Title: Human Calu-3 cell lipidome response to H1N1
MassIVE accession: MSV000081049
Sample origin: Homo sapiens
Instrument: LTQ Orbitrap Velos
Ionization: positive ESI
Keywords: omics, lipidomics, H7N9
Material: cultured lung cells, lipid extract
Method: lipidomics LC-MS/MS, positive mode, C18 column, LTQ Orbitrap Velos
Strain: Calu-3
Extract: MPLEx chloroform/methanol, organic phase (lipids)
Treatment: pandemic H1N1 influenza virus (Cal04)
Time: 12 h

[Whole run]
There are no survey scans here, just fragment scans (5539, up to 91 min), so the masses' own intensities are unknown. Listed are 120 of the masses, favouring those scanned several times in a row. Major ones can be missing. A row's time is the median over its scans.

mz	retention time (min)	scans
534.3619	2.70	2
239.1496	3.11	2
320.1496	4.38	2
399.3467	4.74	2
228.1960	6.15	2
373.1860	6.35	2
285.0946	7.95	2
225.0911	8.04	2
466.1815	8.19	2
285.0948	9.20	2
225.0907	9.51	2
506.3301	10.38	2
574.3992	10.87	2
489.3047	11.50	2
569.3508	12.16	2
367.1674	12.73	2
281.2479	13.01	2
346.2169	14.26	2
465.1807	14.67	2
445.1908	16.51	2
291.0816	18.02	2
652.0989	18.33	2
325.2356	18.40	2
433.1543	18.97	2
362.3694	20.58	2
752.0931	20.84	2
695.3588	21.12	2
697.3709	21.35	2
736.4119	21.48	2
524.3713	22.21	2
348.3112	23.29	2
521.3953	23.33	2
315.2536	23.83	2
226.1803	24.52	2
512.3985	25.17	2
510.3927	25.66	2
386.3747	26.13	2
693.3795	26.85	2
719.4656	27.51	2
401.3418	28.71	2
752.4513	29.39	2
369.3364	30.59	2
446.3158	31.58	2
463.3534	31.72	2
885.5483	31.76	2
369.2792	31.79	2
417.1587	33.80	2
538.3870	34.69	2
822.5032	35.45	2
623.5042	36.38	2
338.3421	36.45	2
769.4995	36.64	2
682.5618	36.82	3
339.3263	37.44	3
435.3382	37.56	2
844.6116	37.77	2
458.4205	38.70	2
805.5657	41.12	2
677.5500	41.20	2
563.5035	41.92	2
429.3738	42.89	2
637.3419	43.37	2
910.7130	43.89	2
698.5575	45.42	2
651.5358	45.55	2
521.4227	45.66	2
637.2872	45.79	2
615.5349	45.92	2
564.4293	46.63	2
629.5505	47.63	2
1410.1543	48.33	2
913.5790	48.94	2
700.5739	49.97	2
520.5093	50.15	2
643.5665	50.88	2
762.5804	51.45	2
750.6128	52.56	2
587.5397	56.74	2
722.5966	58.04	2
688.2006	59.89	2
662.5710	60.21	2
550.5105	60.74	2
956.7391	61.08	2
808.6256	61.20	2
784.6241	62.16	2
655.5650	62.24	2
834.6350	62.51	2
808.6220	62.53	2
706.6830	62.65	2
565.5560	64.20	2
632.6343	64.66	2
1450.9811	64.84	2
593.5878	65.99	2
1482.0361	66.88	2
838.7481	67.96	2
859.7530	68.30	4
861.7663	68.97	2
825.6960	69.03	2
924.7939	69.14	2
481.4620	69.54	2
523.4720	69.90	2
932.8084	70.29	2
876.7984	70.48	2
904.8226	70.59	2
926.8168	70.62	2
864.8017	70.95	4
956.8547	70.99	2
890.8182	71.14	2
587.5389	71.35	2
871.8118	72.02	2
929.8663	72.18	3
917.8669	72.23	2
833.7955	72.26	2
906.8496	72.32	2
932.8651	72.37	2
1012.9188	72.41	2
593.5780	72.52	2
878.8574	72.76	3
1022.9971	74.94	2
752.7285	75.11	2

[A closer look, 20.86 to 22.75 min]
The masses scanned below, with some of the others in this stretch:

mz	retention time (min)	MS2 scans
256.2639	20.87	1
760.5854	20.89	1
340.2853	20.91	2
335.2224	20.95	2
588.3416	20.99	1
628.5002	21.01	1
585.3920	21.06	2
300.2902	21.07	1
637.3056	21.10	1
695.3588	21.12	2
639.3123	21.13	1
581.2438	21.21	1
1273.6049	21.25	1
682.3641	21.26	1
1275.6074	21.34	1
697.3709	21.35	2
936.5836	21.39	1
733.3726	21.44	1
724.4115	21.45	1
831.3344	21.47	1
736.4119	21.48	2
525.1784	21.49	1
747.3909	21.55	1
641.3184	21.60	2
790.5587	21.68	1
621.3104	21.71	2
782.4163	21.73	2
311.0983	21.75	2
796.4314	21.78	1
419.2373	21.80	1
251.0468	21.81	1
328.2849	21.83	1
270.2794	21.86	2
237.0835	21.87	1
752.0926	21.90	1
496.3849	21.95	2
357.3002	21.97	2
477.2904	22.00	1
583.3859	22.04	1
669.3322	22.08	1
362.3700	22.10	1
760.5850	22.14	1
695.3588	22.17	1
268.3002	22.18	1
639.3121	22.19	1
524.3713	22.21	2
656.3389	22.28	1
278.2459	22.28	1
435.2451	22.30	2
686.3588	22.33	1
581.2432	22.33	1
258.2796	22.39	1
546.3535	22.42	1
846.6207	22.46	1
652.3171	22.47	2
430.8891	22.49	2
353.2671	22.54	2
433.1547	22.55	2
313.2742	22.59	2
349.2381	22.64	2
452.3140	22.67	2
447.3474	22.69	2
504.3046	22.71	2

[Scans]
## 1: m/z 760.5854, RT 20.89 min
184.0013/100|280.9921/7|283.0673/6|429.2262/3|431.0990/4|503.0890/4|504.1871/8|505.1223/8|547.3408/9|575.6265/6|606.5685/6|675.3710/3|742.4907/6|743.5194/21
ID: The ion is C42H83NO8P+. (p = 0.93). Class: Glycerophospholipids.
Assigned peaks:
- 547.3408 C28H52O8P+
- 184.0013 C3H7NO6P+

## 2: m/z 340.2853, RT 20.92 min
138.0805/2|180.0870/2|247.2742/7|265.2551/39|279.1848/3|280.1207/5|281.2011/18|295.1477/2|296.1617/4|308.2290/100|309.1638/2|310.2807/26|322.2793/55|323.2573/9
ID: Best ion formula, uncertain: C20H38NO3+.

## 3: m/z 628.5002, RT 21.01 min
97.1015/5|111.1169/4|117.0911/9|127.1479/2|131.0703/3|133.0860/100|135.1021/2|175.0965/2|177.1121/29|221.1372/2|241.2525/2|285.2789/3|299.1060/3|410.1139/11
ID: Likely formula C32H66O10 ([M+NH4]+, ion C32H70NO10+). (p = 0.75). Class: Organooxygen compounds.
Assigned peaks:
- 177.1121 C8H17O4+
- 133.0860 C6H13O3+
- 117.0911 C6H13O2+
- 97.1015 C7H13+
Possible structures for C32H66O10 [M+NH4]+ (probability):
- 0.38 CCCCCCCCCCCCCCOCCOCCOCCOCCOCCOCCOCCOCCOCCO
- 0.62 not listed

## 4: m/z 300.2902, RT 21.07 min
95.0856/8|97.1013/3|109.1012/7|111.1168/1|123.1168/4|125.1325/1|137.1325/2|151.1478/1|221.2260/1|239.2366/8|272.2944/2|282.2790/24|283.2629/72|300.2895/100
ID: [M+H]+ of C18H37NO2; a weak lead is Palmitoylethanolamide, CCCCCCCCCCCCCCCC(=O)NCCO or something close to it. (p = 0.67).
Assigned peaks:
- 300.2895 precursor
- 283.2629 C18H35O2+ (loss of NH3)
- 282.2790 C18H36NO+ (loss of H2O)
- 239.2366 C16H31O+ (loss of C2H7NO)
- 123.1168 C9H15+
- 109.1012 C8H13+
- 95.0856 C7H11+

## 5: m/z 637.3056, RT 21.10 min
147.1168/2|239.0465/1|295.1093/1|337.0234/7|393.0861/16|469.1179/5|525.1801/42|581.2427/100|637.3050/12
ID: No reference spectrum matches. Ranked ion formulas (unconfirmed): C27H50NaO15+, score 0.68. If right, neutral C27H50O15, [M+Na]+. Under C27H50NaO15+: assigned ions: 581.2427 C23H42NaO15+, 525.1801 C19H34NaO15+, 469.1179 C15H26NaO15+, 393.0861 C11H21O15+. Losses from the precursor: C4H8 to 581.2427.

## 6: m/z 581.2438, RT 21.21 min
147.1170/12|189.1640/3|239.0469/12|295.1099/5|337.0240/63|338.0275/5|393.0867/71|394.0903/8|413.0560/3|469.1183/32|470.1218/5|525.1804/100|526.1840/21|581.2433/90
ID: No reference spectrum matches. No confident formula. Losses from the precursor: C4H8 to 525.1804. Small ions: 147.1170 C11H15+.

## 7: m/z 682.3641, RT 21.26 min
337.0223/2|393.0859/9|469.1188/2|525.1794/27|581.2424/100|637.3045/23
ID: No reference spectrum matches. Ranked ion formulas (unconfirmed): C31H56NO15+, score 0.75. Under C31H56NO15+: peaks explained: 637.3045 C29H49O15+, 581.2424 C25H41O15+, 525.1794 C21H33O15+, 393.0859 C11H21O15+. Losses from the precursor: C2H7N to 637.3045.

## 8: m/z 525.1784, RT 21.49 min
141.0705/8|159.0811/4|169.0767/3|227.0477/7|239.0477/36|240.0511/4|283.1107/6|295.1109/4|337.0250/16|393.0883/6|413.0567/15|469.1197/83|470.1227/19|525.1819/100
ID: Likely formula C25H34O8P2 ([M+H]+, ion C25H35O8P2+). (p = 0.75).
Assigned peaks:
- 525.1819 precursor
- 469.1197 C21H27O8P2+ (loss of C4H8)
- 413.0567 C17H19O8P2+
- 337.0250 C11H15O8P2+
- 239.0477 C11H12O4P+
- 227.0477 C10H12O4P+
- 159.0811 C11H11O+
- 141.0705 C11H9+
Possible structures for C25H34O8P2 [M+H]+ (probability):
- 0.12 CC(C)(C)c1ccc(OP2(=O)OCC3(CO2)COP(=O)(Oc2ccc(C(C)(C)C)cc2)OC3)cc1 (in silico)
- 0.05 CC(C)(C)c1ccccc1OP1(=O)OCC2(CO1)COP(=O)(Oc1ccccc1C(C)(C)C)OC2 (in silico)
- 0.83 not listed

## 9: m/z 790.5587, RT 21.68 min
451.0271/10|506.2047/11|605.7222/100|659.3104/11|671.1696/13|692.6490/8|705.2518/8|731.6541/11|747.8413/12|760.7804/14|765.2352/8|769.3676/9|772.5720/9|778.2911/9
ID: The ion is C42H81NO10P+. This scan alone may not settle the call.

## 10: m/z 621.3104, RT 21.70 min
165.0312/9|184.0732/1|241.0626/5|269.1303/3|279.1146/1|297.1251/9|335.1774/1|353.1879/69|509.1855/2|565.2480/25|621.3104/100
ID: Best ion formula, uncertain: C33H51O7P2+. (p = 0.58).
Assigned peaks:
- 621.3104 precursor
- 565.2480 C29H43O7P2+ (loss of C4H8)
- 353.1879 C19H30O4P+
- 297.1251 C15H22O4P+
- 241.0626 C11H14O4P+
- 165.0312 C5H10O4P+
Possible structures for C33H50O7P2 [M+H]+ (probability):
- 0.14 CC(C)(C)c1ccc(OP2(=O)OCC3(CO2)COP(=O)(c2ccc(C(C)(C)C)cc2C(C)(C)C)OC3)c(C(C)(C)C)c1 (in silico)
- 0.86 not listed

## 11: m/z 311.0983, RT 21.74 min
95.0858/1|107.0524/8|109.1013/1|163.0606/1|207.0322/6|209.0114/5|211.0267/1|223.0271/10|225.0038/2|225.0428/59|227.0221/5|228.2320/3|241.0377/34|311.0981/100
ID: Reads as siloxane background ion. (p = 0.95)

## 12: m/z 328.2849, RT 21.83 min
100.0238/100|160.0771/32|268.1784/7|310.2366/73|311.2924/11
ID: The ion is C19H38NO3+.

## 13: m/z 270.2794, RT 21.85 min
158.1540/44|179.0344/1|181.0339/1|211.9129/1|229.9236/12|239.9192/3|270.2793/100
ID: The ion is C17H36NO+. (p = 0.98).
Assigned peaks:
- 270.2793 precursor
- 158.1540 C9H20NO+

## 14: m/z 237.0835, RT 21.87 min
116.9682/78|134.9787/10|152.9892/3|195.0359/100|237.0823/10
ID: Reads as inorganic or metal-containing ion. (p = 0.93)

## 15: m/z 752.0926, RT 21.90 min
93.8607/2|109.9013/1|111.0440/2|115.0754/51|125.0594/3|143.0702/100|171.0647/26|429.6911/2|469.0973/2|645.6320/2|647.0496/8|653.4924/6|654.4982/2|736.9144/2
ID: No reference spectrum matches. Ranked ion formulas (unconfirmed): C30H26NO22+, score 0.09.

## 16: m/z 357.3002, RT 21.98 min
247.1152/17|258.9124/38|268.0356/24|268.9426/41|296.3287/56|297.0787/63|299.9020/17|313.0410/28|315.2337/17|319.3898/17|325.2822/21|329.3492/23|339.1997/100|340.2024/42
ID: The ion is C21H41O4+. This scan alone may not settle the call.

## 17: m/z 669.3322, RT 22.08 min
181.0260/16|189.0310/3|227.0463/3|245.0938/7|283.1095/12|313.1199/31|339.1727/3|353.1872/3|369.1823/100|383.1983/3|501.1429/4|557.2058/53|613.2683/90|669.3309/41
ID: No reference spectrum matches. Ranked ion formulas (unconfirmed): C41H46N2NaO5+, score 0.13. Losses from the precursor: C4H8 to 613.2683.

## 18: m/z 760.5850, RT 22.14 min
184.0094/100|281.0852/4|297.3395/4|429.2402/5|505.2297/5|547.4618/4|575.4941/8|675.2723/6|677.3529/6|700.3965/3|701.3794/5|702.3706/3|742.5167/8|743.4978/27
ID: Best ion formula, uncertain: C42H83NO8P+.

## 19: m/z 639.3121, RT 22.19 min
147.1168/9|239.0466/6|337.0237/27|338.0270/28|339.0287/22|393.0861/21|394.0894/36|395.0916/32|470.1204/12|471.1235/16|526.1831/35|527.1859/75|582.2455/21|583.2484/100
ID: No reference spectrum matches. No confident formula. Losses from the precursor: C4H8 to 583.2484. Small ions: 147.1168 C11H15+.

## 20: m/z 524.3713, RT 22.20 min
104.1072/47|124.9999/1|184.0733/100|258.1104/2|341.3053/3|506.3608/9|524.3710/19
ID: Fragments are those of a lysophosphatidylcholine. Mass fits LPC 18:0, C26H54NO7P, as [M+H]+.
Assigned peaks:
- 524.3710 precursor
- 506.3608 C26H53NO6P+ (loss of H2O)
- 184.0733 C5H15NO4P+
- 104.1072 C5H14NO+

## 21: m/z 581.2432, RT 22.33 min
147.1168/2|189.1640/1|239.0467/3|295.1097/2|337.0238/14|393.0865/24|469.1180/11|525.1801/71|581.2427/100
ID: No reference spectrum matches. Ranked ion formulas (unconfirmed): C23H42NaO15+, score 0.12. Losses from the precursor: C4H8 to 525.1801.

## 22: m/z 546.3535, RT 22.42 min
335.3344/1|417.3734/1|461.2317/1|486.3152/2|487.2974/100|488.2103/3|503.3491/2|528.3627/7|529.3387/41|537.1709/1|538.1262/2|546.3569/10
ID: Best ion formula, uncertain: C26H54NNaO7P+. Some main peaks are unassigned, so the spectrum may be mixed.

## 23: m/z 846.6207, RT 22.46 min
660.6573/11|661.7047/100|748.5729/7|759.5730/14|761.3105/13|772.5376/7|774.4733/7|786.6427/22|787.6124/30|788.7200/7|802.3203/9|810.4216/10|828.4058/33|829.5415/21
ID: Best ion formula, uncertain: C46H89NO10P+. This scan alone may not settle the call.

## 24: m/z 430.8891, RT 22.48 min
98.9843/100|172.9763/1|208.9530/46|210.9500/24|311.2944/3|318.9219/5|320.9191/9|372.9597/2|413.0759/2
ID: Reads as inorganic or metal-containing ion. (p = 0.80)

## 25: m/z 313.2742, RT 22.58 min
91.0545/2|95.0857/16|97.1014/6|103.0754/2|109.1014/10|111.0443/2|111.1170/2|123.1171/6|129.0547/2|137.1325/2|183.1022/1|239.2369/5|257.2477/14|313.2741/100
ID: Probably MG 16:0, C19H38O4, as [M+H-H2O]+. (p = 0.73).
Assigned peaks:
- 313.2741 precursor
- 257.2477 C16H33O2+ (loss of C3H4O)
- 239.2369 C16H31O+ (loss of C3H6O2)
- 137.1325 C10H17+
- 129.0547 C6H9O3+
- 123.1171 C9H15+
- 111.1170 C8H15+
- 111.0443 C6H7O2+
- 109.1014 C8H13+
- 103.0754 C5H11O2+
- 97.1014 C7H13+
- 95.0857 C7H11+
- 91.0545 C7H7+

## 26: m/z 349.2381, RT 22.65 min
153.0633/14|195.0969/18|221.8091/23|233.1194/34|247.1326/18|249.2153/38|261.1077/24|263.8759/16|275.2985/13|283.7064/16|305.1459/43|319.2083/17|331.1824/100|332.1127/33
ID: Best ion formula, uncertain: C21H33O4+. This scan alone may not settle the call.

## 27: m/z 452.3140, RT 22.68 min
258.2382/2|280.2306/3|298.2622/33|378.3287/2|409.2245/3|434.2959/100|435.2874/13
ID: The ion is C22H47NO6P+. This scan alone may not settle the call. Some main peaks are unassigned, so the spectrum may be mixed.

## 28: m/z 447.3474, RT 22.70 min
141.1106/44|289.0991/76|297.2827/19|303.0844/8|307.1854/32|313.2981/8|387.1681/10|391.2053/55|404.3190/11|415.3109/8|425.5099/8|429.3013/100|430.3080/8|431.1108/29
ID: Best ion formula, uncertain: C28H47O4+. Some main peaks are unassigned, so the spectrum may be mixed.

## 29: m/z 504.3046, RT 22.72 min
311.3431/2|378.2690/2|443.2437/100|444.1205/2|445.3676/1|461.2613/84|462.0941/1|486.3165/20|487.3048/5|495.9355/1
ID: The ion is C23H48NNaO7P+. This scan alone may not settle the call.

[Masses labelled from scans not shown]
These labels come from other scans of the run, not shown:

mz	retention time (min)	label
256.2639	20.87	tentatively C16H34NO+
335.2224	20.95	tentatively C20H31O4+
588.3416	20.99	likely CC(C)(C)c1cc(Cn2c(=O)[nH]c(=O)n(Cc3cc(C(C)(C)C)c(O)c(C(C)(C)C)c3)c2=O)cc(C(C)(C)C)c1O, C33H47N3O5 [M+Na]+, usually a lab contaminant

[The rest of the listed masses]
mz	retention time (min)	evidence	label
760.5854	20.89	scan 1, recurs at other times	C42H83NO8P+ (perhaps background, or a peak's tail)
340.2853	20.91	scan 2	tentatively C20H38NO3+
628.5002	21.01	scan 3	probably C32H66O10 [M+NH4]+
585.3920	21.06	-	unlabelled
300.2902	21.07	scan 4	tentatively Palmitoylethanolamide or an isomer, C18H37NO2 [M+H]+
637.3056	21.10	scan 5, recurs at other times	unlabelled (perhaps background, or a peak's tail)
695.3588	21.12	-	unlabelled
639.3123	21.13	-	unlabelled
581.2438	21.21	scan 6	unlabelled
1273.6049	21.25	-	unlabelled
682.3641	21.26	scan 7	unlabelled
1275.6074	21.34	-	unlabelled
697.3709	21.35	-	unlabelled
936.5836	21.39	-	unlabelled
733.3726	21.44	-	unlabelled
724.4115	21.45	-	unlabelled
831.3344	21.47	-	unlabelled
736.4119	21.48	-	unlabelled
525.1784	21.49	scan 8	probably C25H34O8P2 [M+H]+
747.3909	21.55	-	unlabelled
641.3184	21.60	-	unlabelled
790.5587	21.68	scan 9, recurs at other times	probably C42H81NO10P+ (perhaps background, or a peak's tail)
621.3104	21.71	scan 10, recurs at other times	tentatively C33H51O7P2+ (perhaps background, or a peak's tail)
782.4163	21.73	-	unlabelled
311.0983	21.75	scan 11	probably a siloxane background ion
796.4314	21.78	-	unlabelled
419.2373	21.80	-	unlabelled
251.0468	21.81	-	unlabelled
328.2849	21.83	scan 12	probably C19H38NO3+
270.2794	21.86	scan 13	C17H36NO+
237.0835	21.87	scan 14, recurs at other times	probably an inorganic or metal-containing ion (perhaps background, or a peak's tail)
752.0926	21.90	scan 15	unlabelled
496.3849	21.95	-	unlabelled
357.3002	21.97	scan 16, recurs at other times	probably C21H41O4+ (perhaps background, or a peak's tail)
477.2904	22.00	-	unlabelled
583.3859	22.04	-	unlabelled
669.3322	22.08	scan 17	unlabelled
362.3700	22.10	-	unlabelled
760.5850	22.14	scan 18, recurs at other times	tentatively C42H83NO8P+ (perhaps background, or a peak's tail)
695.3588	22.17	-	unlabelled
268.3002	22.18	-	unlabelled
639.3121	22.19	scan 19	unlabelled
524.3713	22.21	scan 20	LPC 18:0, C26H54NO7P [M+H]+
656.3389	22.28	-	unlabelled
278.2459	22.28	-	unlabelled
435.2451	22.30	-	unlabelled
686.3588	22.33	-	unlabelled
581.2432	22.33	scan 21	unlabelled
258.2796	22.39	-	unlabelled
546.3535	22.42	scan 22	tentatively C26H54NNaO7P+ (the spectrum may be mixed)
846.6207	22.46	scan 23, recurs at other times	tentatively C46H89NO10P+ (perhaps background, or a peak's tail)
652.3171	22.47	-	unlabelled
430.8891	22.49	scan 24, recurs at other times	probably an inorganic or metal-containing ion (perhaps background, or a peak's tail)
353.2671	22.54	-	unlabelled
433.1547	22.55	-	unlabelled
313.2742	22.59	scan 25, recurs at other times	likely MG 16:0, C19H38O4 [M+H-H2O]+ (perhaps background, or a peak's tail)
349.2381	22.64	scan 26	tentatively C21H33O4+
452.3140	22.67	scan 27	probably C22H47NO6P+ (the spectrum may be mixed)
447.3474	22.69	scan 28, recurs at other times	tentatively C28H47O4+ (the spectrum may be mixed) (perhaps background, or a peak's tail)
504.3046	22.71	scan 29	probably C23H48NNaO7P+